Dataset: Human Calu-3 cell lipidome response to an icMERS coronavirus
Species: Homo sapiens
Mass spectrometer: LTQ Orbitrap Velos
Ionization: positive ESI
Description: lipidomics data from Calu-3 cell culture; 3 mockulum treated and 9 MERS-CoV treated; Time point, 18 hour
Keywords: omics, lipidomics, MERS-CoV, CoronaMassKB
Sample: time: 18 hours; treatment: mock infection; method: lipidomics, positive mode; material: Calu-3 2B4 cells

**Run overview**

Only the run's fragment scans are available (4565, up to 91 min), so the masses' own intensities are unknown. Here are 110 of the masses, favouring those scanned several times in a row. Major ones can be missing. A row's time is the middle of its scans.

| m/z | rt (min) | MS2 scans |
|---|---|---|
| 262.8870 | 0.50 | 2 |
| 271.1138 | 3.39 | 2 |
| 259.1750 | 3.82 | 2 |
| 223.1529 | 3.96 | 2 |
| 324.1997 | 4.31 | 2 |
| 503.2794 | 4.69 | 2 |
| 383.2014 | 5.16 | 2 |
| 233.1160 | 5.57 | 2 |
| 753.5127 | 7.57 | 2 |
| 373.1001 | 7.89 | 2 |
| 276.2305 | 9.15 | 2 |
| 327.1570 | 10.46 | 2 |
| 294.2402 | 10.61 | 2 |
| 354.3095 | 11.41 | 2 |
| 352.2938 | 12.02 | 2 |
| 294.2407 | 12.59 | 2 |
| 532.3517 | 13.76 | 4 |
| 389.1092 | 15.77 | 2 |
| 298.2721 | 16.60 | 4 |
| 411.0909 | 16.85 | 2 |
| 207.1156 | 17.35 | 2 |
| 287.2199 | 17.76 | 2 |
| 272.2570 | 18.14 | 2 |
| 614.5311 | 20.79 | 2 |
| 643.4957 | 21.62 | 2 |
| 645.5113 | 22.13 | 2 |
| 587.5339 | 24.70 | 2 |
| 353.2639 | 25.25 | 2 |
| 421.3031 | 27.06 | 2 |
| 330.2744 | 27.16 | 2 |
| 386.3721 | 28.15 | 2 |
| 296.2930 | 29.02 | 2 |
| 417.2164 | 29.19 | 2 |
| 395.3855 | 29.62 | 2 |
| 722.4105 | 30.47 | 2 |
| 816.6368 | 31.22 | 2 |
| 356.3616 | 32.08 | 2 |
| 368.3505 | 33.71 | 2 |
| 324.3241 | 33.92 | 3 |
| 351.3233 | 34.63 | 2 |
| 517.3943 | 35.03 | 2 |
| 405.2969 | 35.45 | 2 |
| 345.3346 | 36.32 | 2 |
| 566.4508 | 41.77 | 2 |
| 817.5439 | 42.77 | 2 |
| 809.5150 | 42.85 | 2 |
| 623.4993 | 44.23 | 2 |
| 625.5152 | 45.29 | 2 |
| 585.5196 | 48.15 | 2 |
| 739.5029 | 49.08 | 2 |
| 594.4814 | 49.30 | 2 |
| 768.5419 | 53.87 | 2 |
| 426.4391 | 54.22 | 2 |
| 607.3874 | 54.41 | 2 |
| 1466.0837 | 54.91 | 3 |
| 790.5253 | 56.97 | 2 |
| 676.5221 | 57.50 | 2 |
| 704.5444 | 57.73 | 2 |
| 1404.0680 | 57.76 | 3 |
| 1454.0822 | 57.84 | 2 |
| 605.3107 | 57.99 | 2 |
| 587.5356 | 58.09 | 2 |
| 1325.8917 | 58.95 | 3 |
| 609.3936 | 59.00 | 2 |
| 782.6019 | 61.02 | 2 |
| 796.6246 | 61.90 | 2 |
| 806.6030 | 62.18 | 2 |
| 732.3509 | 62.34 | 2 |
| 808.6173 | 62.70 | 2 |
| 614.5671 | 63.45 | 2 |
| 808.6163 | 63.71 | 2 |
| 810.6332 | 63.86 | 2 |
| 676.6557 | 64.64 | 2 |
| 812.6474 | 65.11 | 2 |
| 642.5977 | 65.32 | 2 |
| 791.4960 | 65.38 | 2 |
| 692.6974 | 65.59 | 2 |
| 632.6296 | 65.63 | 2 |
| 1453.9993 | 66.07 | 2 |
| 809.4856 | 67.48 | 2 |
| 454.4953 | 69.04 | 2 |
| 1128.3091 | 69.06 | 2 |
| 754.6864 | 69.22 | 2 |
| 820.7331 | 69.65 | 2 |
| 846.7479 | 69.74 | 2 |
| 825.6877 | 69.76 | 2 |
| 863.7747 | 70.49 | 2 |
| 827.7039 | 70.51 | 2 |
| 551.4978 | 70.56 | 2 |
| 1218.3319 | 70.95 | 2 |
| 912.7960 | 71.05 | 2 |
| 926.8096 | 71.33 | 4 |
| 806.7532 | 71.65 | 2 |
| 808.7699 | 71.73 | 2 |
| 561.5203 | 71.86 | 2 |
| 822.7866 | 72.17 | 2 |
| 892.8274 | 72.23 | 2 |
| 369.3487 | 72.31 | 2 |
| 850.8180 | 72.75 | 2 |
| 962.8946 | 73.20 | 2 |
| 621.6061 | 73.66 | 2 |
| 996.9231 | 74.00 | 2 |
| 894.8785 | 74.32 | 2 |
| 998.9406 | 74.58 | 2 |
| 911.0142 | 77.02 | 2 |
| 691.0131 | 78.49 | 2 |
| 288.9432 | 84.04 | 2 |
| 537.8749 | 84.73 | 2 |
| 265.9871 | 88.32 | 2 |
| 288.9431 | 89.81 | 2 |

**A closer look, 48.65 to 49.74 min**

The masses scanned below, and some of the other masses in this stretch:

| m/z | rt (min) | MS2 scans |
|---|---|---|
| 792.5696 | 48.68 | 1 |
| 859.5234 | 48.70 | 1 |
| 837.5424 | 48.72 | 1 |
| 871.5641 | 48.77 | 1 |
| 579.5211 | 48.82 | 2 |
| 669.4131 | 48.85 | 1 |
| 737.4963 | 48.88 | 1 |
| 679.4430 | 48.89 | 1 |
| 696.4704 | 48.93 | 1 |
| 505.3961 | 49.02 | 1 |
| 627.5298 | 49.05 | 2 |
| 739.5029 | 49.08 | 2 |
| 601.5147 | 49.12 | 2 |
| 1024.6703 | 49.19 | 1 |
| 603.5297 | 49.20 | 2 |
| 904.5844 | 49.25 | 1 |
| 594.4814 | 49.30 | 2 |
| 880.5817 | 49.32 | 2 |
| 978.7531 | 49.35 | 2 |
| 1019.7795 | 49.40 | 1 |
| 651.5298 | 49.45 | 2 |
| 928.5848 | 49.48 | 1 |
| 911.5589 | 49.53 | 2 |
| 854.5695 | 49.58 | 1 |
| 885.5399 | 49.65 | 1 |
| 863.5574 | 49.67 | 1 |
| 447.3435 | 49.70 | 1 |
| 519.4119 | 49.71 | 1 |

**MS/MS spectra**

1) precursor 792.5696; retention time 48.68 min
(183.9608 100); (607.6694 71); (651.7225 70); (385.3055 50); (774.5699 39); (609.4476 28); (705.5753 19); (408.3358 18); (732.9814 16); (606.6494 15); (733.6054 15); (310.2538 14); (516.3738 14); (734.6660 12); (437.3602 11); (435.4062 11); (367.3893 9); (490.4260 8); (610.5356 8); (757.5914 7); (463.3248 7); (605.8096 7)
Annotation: Best ion formula, uncertain: C42H83NO10P+. Some main peaks are unassigned, so the spectrum may be mixed.

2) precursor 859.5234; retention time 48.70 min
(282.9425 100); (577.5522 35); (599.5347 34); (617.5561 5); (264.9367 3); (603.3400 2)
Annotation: Best ion formula, uncertain: C43H81NaO13P+. This scan alone may not settle the call. Some main peaks are unassigned, so the spectrum may be mixed.

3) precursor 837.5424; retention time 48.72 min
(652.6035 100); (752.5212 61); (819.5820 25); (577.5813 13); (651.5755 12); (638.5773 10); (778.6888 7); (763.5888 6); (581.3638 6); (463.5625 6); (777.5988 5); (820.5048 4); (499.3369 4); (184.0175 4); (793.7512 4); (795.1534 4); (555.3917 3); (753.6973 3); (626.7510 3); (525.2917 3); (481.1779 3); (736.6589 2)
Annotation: Best ion formula, uncertain: C43H82O13P+. This ion alone may not settle the call.

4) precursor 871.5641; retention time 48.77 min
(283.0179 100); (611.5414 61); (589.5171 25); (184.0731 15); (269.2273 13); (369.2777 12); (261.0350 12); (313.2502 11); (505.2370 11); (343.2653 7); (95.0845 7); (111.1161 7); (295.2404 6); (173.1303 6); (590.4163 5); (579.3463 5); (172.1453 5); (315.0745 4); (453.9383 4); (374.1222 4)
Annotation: By mass alone: 111.1161 C8H15+, 95.0845 C7H11+.

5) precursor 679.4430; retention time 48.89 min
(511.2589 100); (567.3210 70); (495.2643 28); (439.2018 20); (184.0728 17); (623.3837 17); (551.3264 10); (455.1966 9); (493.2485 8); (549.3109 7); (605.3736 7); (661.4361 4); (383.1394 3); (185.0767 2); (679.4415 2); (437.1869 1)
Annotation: Best ion formula, uncertain: C42H64O5P+.
Structure candidates for C42H63O5P [M+H]+, most likely first: CC(C)(C)c1ccc(OP(=O)(Oc2ccc(C(C)(C)C)cc2C(C)(C)C)Oc2ccc(C(C)(C)CO)cc2C(C)(C)C)c(C(C)(C)C)c1 (in silico) 0.14 | something else 0.86
Peak formulas, by exact mass: 679.4415 C42H64O5P+ precursor | 623.3837 C38H56O5P+ loss of C4H8 | 605.3736 C38H54O4P+ loss of C4H10O | 567.3210 C34H48O5P+ | 551.3264 C34H48O4P+ | 549.3109 C34H46O4P+ | 511.2589 C30H40O5P+ | 495.2643 C30H40O4P+ | 493.2485 C30H38O4P+ | 455.1966 C26H32O5P+ | 439.2018 C26H32O4P+

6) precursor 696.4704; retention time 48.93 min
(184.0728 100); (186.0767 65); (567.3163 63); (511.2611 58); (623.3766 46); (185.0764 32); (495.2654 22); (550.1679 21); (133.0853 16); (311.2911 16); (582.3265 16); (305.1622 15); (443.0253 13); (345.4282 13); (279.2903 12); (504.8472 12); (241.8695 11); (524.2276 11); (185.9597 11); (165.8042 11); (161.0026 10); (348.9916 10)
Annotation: Best ion formula, uncertain: C42H67NO5P+. This scan alone may not settle the call.

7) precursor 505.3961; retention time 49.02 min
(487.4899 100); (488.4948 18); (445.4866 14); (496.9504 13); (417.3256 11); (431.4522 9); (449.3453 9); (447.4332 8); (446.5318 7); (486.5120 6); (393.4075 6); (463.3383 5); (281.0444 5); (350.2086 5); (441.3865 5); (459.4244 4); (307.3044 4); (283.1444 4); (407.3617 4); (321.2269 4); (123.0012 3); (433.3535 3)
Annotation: Likely siloxane background ion. This scan alone may not settle the call.

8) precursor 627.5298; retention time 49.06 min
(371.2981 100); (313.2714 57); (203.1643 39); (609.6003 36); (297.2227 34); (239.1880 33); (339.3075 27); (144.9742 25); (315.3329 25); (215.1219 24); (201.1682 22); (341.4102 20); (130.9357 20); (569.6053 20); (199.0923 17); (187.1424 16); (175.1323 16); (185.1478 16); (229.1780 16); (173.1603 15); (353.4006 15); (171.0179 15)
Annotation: Best ion formula, uncertain: C41H71O4+.

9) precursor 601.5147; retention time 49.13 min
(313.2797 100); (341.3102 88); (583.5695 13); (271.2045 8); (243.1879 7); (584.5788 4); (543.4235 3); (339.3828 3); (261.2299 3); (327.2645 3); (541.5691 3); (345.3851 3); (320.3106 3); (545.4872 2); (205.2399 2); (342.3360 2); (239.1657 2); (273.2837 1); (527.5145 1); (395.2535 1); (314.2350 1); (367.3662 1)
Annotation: Composition C39H69O4+; not identified further. This scan alone may not settle the call. Some main peaks are unassigned, so the spectrum may be mixed.

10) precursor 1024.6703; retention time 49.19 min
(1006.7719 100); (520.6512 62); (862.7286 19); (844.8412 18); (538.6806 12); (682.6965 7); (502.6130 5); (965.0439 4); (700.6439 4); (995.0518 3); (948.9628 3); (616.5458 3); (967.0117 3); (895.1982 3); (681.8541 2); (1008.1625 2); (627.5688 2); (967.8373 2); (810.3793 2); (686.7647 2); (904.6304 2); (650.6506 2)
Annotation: Best ion formula, uncertain: C52H98NO18+. This scan alone may not settle the call. Some main peaks are unassigned, so the spectrum may be mixed.

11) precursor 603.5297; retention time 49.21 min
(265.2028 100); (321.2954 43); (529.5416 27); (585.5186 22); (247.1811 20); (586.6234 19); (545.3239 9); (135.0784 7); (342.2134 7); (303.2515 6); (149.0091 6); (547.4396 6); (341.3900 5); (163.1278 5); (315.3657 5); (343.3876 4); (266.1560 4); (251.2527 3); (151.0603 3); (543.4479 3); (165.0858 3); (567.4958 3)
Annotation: Composition C39H71O4+; not identified further. This scan alone may not settle the call.

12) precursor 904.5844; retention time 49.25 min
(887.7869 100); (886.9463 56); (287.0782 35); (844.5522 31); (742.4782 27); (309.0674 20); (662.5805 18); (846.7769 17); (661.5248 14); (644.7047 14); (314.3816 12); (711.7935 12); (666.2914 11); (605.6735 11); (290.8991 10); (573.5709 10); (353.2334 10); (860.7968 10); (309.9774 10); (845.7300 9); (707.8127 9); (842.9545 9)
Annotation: Best ion formula, uncertain: C47H87NO13P+.

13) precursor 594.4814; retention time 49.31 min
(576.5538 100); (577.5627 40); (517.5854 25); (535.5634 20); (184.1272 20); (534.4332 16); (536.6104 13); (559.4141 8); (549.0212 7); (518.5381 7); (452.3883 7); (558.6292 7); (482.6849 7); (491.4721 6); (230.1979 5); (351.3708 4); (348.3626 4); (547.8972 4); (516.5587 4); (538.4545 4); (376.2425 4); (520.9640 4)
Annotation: Composition C32H69NO6P+; not identified further. This scan alone may not settle the call.

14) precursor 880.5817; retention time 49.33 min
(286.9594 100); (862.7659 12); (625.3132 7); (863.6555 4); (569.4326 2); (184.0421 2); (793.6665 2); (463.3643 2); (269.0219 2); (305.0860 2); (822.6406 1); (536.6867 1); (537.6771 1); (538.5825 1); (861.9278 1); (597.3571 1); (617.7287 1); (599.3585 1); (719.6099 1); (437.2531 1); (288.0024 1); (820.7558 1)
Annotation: Best ion formula, uncertain: C45H87NO13P+. This ion alone may not settle the call.

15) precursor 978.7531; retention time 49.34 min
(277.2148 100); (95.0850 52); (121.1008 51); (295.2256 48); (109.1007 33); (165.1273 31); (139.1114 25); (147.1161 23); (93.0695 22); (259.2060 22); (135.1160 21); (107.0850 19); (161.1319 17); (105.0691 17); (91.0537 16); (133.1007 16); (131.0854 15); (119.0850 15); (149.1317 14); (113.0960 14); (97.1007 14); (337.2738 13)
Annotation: C57H104NO11+; most likely C57H100O11 as [M+NH4]+. No structure assigned. Likely class: Glycerolipids.
Peak formulas, by exact mass: 337.2738 C21H37O3+ | 295.2256 C18H31O3+ | 277.2148 C18H29O2+ | 259.2060 C18H27O+ | 165.1273 C11H17O+ | 161.1319 C12H17+ | 149.1317 C11H17+ | 147.1161 C11H15+ | 139.1114 C9H15O+ | 135.1160 C10H15+ | 133.1007 C10H13+ | 131.0854 C10H11+ | 121.1008 C9H13+ | 119.0850 C9H11+ | 113.0960 C7H13O+ | 109.1007 C8H13+ | 107.0850 C8H11+ | 105.0691 C8H9+ | 97.1007 C7H13+ | 95.0850 C7H11+ | 93.0695 C7H9+ | 91.0537 C7H7+

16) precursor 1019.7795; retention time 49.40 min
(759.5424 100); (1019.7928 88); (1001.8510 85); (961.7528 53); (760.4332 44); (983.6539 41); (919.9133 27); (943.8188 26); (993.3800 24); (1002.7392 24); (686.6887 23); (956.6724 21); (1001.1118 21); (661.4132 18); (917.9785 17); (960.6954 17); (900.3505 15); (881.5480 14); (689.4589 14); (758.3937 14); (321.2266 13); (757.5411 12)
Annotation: Best ion formula, uncertain: C59H107N2O11+. This ion alone may not settle the call.

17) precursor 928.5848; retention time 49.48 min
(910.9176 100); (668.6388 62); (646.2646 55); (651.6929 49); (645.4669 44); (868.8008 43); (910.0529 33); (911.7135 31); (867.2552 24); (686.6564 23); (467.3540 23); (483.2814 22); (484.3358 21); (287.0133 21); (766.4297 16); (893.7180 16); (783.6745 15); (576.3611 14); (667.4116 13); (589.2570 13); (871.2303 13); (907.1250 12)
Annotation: Best ion formula, uncertain: C49H87NO13P+.

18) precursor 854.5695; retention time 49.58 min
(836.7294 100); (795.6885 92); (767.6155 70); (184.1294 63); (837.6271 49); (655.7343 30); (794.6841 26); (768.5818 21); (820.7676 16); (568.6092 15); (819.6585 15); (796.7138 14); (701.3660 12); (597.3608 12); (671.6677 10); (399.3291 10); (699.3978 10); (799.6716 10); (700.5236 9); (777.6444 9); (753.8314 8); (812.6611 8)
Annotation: Best ion formula, uncertain: C43H85NO13P+. This scan alone may not settle the call. Some main peaks are unassigned, so the spectrum may be mixed.

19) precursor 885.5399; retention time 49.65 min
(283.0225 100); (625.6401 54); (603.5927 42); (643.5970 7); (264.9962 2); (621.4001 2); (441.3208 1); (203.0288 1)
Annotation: C45H83NaO13P+; most likely C45H83O13P as [M+Na]+. No structure assigned. Likely class: Glycerophospholipids.
Peak formulas, by exact mass: 643.5970 C41H80NaO3+

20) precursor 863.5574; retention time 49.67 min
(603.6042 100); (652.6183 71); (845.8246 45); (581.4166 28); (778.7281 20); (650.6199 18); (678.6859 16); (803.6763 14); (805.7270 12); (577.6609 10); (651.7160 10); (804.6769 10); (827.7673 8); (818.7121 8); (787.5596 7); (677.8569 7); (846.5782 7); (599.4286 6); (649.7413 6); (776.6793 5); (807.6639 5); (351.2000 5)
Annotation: Appears at about the same time as scan 19, and the two masses fit one molecule, C45H83O13P, as [M+Na]+ there and [M+H]+ here. The ion is then C45H84O13P+.

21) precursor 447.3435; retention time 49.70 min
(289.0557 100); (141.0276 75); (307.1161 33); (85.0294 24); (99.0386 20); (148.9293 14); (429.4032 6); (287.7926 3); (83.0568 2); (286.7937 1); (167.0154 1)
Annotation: Best ion formula, uncertain: C28H47O4+. This scan alone may not settle the call. Some main peaks are unassigned, so the spectrum may be mixed.

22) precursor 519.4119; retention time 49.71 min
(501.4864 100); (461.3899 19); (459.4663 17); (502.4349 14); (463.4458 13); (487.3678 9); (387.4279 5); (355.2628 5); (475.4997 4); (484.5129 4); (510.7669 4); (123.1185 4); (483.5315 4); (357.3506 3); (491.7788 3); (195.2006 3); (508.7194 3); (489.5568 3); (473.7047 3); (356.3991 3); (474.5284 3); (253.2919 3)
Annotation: Best ion formula, uncertain: C31H55N2O4+. This scan alone may not settle the call.

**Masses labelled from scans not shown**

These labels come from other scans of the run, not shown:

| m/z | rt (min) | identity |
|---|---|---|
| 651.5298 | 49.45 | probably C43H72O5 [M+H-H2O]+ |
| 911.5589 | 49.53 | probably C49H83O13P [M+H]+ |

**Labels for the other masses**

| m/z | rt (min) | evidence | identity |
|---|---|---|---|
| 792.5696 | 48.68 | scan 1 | tentatively C42H83NO10P+ (the spectrum may be mixed) |
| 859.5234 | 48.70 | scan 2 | tentatively C43H81NaO13P+ (the spectrum may be mixed) |
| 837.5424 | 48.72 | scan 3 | tentatively C43H82O13P+ |
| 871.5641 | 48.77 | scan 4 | unassigned |
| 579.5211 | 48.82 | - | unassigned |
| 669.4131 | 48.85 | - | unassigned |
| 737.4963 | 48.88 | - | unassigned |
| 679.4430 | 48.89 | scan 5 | tentatively C42H64O5P+ |
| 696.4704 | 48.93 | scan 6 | tentatively C42H67NO5P+ |
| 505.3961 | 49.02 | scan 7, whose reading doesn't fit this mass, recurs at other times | unassigned (perhaps background, or a peak's tail) |
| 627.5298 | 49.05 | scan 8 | tentatively C41H71O4+ |
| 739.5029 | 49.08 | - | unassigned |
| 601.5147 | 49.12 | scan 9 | probably C39H69O4+ (the spectrum may be mixed) |
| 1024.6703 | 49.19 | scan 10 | tentatively C52H98NO18+ (the spectrum may be mixed) |
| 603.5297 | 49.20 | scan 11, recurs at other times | probably C39H71O4+ (perhaps background, or a peak's tail) |
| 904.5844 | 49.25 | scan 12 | tentatively C47H87NO13P+ |
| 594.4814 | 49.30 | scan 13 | probably C32H69NO6P+ |
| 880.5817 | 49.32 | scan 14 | tentatively C45H87NO13P+ |
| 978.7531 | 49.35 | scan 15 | probably C57H100O11 [M+NH4]+ |
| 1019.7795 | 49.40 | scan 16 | tentatively C59H107N2O11+ |
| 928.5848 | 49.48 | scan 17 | tentatively C49H87NO13P+ |
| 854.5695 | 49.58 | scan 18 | tentatively C43H85NO13P+ (the spectrum may be mixed) |
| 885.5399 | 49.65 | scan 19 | probably C45H83O13P [M+Na]+ |
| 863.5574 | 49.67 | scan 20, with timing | probably [M+H]+ of the molecule that gives 885.5399 (C45H83O13P) |
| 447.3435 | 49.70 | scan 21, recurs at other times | tentatively C28H47O4+ (the spectrum may be mixed) (perhaps background, or a peak's tail) |
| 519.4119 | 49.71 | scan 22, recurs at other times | tentatively C31H55N2O4+ (perhaps background, or a peak's tail) |

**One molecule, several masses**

- At 49.65 min, 2 masses probably come from one molecule, C45H83O13P: 885.5399 [M+Na]+ and 863.5574 [M+H]+.